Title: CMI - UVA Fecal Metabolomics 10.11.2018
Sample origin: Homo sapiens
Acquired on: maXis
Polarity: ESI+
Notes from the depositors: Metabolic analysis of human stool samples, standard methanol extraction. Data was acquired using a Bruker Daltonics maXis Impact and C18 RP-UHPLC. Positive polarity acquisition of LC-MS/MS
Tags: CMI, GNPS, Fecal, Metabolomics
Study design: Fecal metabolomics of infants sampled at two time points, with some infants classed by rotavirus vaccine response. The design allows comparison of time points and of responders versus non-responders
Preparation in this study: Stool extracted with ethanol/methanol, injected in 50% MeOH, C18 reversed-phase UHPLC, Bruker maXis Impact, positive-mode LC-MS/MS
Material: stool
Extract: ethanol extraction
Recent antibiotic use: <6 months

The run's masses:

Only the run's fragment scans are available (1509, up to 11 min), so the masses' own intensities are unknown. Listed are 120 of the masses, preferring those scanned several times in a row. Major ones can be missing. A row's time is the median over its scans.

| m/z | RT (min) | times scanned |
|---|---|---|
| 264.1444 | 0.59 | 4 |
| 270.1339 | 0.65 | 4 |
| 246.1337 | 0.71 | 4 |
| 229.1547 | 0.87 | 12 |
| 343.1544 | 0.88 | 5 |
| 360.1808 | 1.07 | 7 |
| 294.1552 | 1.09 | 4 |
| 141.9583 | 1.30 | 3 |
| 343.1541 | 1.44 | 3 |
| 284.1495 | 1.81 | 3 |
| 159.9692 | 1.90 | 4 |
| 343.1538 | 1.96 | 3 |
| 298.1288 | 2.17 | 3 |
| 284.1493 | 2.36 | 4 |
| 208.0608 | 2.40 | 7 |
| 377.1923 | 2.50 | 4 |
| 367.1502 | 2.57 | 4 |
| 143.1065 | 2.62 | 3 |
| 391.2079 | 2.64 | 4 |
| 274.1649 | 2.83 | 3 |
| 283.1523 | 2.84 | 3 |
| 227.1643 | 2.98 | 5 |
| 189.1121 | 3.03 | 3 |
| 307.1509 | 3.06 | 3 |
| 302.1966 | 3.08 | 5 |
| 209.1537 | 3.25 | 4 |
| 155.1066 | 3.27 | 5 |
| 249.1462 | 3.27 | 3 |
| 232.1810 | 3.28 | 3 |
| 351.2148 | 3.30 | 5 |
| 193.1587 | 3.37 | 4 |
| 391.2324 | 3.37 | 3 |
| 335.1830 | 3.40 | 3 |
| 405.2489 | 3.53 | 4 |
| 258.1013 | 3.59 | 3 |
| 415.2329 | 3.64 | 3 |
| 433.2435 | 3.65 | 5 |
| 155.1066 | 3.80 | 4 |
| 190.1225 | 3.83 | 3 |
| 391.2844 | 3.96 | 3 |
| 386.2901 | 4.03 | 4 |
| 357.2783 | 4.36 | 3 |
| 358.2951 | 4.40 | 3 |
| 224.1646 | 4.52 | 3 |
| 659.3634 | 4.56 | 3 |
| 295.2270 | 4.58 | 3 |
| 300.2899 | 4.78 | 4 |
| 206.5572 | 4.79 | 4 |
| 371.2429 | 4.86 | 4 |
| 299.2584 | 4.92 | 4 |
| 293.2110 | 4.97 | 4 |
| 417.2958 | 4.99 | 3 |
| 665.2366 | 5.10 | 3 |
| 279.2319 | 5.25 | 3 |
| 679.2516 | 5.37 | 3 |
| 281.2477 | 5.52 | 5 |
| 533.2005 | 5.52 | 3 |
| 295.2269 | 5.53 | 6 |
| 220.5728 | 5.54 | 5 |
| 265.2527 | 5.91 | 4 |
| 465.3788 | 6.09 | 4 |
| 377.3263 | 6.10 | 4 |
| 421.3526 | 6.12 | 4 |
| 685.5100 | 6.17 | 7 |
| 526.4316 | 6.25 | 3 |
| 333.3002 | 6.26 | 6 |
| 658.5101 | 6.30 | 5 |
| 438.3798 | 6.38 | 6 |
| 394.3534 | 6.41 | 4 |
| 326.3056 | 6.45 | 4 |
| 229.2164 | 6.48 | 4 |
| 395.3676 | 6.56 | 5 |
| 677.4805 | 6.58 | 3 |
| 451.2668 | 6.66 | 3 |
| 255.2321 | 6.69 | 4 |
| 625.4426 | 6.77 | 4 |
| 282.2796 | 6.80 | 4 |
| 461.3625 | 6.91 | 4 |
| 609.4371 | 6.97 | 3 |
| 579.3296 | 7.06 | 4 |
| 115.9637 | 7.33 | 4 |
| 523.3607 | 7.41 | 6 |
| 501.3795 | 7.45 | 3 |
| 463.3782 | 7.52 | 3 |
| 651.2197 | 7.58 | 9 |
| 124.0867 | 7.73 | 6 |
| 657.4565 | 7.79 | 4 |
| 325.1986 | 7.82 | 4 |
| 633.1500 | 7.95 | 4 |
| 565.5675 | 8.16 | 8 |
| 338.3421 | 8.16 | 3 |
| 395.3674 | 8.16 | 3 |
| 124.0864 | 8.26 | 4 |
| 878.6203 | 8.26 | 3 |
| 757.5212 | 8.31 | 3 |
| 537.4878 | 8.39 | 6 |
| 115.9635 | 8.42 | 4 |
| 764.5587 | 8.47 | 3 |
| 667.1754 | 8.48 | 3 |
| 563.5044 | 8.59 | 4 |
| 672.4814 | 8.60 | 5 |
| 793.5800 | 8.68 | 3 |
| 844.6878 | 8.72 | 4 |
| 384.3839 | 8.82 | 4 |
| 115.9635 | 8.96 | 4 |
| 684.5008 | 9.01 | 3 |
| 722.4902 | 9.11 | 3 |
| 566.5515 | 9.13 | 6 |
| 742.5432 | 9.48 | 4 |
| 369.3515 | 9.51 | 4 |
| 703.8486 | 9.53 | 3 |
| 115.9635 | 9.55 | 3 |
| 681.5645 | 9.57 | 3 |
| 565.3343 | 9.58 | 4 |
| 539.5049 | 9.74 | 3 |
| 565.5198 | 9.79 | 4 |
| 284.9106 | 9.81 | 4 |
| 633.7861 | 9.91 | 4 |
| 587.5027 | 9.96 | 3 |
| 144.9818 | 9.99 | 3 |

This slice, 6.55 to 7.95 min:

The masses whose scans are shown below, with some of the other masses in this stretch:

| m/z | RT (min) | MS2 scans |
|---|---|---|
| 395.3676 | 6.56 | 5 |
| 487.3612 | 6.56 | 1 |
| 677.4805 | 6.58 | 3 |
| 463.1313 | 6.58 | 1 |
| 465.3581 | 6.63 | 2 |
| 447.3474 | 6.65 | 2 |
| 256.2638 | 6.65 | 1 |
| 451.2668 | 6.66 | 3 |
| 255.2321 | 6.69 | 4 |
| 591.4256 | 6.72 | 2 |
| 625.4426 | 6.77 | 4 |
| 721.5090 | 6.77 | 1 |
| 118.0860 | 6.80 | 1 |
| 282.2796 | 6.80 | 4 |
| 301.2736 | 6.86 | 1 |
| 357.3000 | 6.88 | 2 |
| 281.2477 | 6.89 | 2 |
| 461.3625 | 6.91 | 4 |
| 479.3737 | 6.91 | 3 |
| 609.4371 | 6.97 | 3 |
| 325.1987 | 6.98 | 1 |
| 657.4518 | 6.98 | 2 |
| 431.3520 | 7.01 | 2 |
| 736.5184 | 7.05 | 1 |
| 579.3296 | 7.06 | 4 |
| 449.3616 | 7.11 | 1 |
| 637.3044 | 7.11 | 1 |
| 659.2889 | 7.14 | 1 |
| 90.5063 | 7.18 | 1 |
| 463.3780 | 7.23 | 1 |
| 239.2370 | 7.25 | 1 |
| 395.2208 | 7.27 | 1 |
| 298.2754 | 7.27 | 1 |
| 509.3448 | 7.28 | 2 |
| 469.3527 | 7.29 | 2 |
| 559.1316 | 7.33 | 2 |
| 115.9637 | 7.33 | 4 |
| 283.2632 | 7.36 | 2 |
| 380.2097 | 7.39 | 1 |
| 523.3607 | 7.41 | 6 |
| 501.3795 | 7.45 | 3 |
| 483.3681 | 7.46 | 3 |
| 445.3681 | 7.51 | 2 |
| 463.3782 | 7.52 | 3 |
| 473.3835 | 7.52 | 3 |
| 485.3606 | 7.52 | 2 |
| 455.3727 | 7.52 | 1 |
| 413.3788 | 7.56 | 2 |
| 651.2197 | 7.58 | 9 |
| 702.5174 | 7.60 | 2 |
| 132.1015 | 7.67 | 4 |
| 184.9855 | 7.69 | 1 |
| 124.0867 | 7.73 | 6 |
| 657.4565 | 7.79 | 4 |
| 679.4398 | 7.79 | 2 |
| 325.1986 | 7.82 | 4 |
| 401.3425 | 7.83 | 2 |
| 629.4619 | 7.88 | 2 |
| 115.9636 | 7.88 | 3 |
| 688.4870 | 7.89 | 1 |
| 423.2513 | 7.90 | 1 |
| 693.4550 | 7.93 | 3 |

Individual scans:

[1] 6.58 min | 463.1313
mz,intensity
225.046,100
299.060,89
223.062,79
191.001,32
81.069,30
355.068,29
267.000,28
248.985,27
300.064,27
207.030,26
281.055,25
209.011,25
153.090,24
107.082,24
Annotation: Low-mass fragments fit 107.082 C3H11N2O2+. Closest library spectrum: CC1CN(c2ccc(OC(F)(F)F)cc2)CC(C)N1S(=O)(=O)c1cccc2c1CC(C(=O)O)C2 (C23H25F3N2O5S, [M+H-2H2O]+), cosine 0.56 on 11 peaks; too weak to name it.

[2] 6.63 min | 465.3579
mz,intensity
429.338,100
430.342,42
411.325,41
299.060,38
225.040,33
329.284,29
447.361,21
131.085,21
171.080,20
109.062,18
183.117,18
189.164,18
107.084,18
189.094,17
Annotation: Best ion formula, uncertain: C28H49O5+.

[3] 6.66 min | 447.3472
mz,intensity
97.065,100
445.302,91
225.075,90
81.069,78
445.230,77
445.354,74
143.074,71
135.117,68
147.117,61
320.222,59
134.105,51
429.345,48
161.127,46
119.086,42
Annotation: The ion is C28H47O4+. Some main peaks are unassigned, so the spectrum may be mixed.

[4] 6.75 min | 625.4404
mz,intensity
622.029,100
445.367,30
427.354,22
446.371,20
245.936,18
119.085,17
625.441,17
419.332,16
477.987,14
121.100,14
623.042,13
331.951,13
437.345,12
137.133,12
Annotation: Low-mass fragments fit 119.085 C9H11+.

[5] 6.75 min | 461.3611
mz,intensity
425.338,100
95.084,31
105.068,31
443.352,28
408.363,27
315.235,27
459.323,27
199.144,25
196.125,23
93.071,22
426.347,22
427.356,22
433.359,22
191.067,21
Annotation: The ion is C29H49O4+. A better scan would help confirm this.

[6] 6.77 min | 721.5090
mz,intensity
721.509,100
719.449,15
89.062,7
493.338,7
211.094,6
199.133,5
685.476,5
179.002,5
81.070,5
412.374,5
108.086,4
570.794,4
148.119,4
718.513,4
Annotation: Low-mass fragments fit 81.070 C6H9+.

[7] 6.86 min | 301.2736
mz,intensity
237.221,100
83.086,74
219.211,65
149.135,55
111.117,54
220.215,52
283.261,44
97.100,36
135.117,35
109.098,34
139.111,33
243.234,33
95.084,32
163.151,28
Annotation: The ion is C18H37O3+.

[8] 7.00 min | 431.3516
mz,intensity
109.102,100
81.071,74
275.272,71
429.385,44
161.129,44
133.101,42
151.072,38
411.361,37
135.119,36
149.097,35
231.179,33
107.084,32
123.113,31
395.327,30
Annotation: Best ion formula, uncertain: C28H47O3+. Some main peaks are unassigned, so the spectrum may be mixed.

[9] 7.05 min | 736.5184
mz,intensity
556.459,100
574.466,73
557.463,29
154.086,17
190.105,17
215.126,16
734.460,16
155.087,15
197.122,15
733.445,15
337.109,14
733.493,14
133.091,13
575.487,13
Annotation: Losses from the precursor: C6H10O5 to 574.466. Low-mass fragments fit 154.086 C8H12NO2+.

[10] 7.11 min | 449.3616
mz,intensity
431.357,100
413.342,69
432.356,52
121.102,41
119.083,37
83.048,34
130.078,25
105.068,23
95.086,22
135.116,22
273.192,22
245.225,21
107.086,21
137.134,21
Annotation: Best ion formula, uncertain: C28H49O4+. A better scan would help confirm this.

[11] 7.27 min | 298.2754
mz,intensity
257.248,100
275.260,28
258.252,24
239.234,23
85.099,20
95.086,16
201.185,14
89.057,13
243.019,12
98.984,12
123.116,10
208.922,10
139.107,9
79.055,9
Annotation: Low-mass fragments fit 79.055 C6H7+.

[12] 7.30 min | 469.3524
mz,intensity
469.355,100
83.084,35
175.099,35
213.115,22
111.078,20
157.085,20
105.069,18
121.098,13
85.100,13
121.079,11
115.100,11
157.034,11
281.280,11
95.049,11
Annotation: Low-mass fragments fit 157.085 C8H13O3+, 105.069 C8H9+, 95.049 C6H7O+.

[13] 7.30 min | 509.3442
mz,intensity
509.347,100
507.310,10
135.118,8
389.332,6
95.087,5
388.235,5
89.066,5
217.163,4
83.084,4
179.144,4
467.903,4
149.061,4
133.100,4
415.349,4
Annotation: The ion is C27H50NaO7+. Another ion of the same compound would help confirm this.

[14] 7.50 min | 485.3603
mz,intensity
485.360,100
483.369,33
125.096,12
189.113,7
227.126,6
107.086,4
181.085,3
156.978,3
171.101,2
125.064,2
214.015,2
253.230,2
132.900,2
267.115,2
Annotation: Best ion formula, uncertain: C29H50NaO4+. Another ion of the same compound would help confirm this.

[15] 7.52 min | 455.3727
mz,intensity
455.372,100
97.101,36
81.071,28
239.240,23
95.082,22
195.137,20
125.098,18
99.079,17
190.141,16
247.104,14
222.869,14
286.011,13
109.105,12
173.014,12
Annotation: Best ion formula, uncertain: C27H51O5+. Another ion of the same compound would help confirm this. Some main peaks are unassigned, so the spectrum may be mixed.

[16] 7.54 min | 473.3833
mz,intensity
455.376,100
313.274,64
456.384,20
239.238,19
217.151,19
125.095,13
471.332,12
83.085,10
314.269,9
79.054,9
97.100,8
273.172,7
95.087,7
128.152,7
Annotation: The ion is C27H53O6+. A better scan would help confirm this.

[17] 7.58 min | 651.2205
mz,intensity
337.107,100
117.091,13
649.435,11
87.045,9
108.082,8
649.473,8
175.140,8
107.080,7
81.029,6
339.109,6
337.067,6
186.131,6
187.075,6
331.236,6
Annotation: Best ion formula, uncertain: C36H36NaO10+.
Assigned peaks: 117.091: C6H13O2+; 187.075: C12H11O2+; 337.067: C17H14NaO6+; 337.107: C20H17O5+

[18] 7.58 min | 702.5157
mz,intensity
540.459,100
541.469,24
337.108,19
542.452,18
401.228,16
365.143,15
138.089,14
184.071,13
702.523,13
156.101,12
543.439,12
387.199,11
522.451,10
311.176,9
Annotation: Best ion formula, uncertain: C38H72NO10+.

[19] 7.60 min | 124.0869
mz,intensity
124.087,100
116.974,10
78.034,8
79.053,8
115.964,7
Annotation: Ion C6H10N3+, likely [M+H]+ of C6H9N3; structure open.

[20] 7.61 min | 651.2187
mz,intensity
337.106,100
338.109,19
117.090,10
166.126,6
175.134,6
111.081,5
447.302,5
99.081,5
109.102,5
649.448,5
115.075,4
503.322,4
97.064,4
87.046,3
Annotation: Best ion formula, uncertain: C36H36NaO10+. A better scan would help confirm this.
Assigned peaks: 99.081: C6H11O+; 111.081: C7H11O+; 115.075: C6H11O2+; 337.106: C20H17O5+

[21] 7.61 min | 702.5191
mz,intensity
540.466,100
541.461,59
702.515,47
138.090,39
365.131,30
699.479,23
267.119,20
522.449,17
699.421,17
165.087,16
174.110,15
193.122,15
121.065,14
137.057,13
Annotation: Losses from the precursor: C6H10O5 to 540.466. Low-mass fragments fit 121.065 C8H9O+.

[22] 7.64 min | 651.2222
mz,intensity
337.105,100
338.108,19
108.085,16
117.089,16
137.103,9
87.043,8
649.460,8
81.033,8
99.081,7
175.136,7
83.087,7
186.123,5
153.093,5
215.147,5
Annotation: Best ion formula, uncertain: C36H36NaO10+. A better scan would help confirm this.
Assigned peaks: 81.033: C5H5O+; 87.043: C4H7O2+; 99.081: C6H11O+; 337.105: C18H18NaO5+

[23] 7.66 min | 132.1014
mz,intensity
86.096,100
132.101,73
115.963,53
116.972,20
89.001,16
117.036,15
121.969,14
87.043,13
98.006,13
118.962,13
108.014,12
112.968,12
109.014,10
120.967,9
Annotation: Best ion formula, uncertain: C6H14NO2+. A better scan would help confirm this.

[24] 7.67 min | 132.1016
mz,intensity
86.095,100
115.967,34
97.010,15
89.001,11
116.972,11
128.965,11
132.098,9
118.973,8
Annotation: [M+H]+ of C6H13NO2; a weak lead is Leucine, CC(C)CC(N)C(=O)O or something close to it. Likely class: Carboxylic acids and derivatives.
Assigned peaks: 86.095: C5H12N+ (loss of CH2O2)

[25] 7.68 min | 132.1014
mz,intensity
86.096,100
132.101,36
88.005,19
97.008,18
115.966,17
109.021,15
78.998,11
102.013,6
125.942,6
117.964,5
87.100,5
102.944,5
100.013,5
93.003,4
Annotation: [M+H]+ of C6H13NO2; a weak lead is Leucine, CC(C)CC(N)C(=O)O or something close to it. Likely class: Carboxylic acids and derivatives. A better scan would help confirm this.
Assigned peaks: 86.096: C5H12N+ (loss of CH2O2); 132.101: precursor

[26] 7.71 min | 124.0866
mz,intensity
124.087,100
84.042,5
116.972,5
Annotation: Best ion formula, uncertain: C6H10N3+. A better scan would help confirm this.

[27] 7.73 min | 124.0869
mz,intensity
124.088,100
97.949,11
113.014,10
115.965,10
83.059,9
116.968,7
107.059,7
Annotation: The ion is C6H10N3+. A better scan would help confirm this.

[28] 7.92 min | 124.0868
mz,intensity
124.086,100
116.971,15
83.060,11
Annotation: The ion is C6H10N3+. A better scan would help confirm this.

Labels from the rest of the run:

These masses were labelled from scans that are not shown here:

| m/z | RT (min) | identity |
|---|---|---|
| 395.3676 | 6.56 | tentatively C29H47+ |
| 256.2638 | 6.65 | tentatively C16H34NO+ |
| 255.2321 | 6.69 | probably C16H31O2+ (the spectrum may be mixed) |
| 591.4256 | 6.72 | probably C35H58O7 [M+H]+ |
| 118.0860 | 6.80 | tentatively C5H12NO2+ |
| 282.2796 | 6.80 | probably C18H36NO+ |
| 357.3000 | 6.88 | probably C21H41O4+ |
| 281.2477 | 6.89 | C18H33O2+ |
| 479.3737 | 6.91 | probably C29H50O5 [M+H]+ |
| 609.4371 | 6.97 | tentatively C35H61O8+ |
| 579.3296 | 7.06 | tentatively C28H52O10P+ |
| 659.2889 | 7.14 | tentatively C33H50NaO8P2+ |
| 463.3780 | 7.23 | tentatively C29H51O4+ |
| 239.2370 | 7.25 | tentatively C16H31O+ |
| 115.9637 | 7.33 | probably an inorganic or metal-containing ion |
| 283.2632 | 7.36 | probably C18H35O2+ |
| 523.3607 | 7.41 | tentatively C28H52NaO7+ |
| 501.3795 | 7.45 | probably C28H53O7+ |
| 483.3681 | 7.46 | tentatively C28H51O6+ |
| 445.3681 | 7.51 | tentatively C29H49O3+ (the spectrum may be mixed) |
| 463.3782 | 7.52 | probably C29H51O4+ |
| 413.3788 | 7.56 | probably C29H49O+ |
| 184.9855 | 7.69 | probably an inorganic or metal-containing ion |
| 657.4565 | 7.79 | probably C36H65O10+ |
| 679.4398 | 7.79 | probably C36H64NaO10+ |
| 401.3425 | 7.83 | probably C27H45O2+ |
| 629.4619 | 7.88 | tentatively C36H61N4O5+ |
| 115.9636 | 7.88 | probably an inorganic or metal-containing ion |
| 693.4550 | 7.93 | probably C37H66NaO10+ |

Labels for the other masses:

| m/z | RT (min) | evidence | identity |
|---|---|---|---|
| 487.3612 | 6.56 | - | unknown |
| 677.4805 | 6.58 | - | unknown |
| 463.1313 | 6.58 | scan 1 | unknown |
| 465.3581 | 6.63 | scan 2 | tentatively C28H49O5+ |
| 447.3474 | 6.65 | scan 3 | probably C28H47O4+ (the spectrum may be mixed) |
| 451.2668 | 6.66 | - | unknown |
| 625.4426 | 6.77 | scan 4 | unknown |
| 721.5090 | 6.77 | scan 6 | unknown |
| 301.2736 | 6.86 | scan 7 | probably C18H37O3+ |
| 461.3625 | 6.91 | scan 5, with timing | probably [M+H-H2O]+ of the molecule that gives 479.3737 (C29H50O5) |
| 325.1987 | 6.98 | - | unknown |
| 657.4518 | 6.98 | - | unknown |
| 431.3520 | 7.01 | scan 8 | tentatively C28H47O3+ (the spectrum may be mixed) |
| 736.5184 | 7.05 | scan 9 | unknown |
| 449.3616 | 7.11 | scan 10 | tentatively C28H49O4+ |
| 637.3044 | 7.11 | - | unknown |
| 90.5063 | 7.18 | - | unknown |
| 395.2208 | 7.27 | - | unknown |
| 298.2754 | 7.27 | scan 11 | unknown |
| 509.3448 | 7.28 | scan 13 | probably C27H50NaO7+ |
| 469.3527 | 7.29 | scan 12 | unknown |
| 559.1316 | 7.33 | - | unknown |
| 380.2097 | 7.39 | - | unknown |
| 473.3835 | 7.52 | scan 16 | probably C27H53O6+ |
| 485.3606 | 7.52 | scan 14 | tentatively C29H50NaO4+ |
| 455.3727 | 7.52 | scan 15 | tentatively C27H51O5+ (the spectrum may be mixed) |
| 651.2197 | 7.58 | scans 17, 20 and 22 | tentatively C36H36NaO10+ |
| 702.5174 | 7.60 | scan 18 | tentatively C38H72NO10+ |
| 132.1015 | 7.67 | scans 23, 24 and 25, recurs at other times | tentatively Leucine or an isomer, C6H13NO2 [M+H]+ (perhaps background, or a peak's tail) |
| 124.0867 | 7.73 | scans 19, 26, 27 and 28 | probably C6H9N3 [M+H]+ |
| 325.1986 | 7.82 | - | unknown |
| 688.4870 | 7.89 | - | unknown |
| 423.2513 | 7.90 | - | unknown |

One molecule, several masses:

- At 6.91 min, 2 masses probably come from one molecule, C29H50O5: 479.3737 [M+H]+ and 461.3625 [M+H-H2O]+.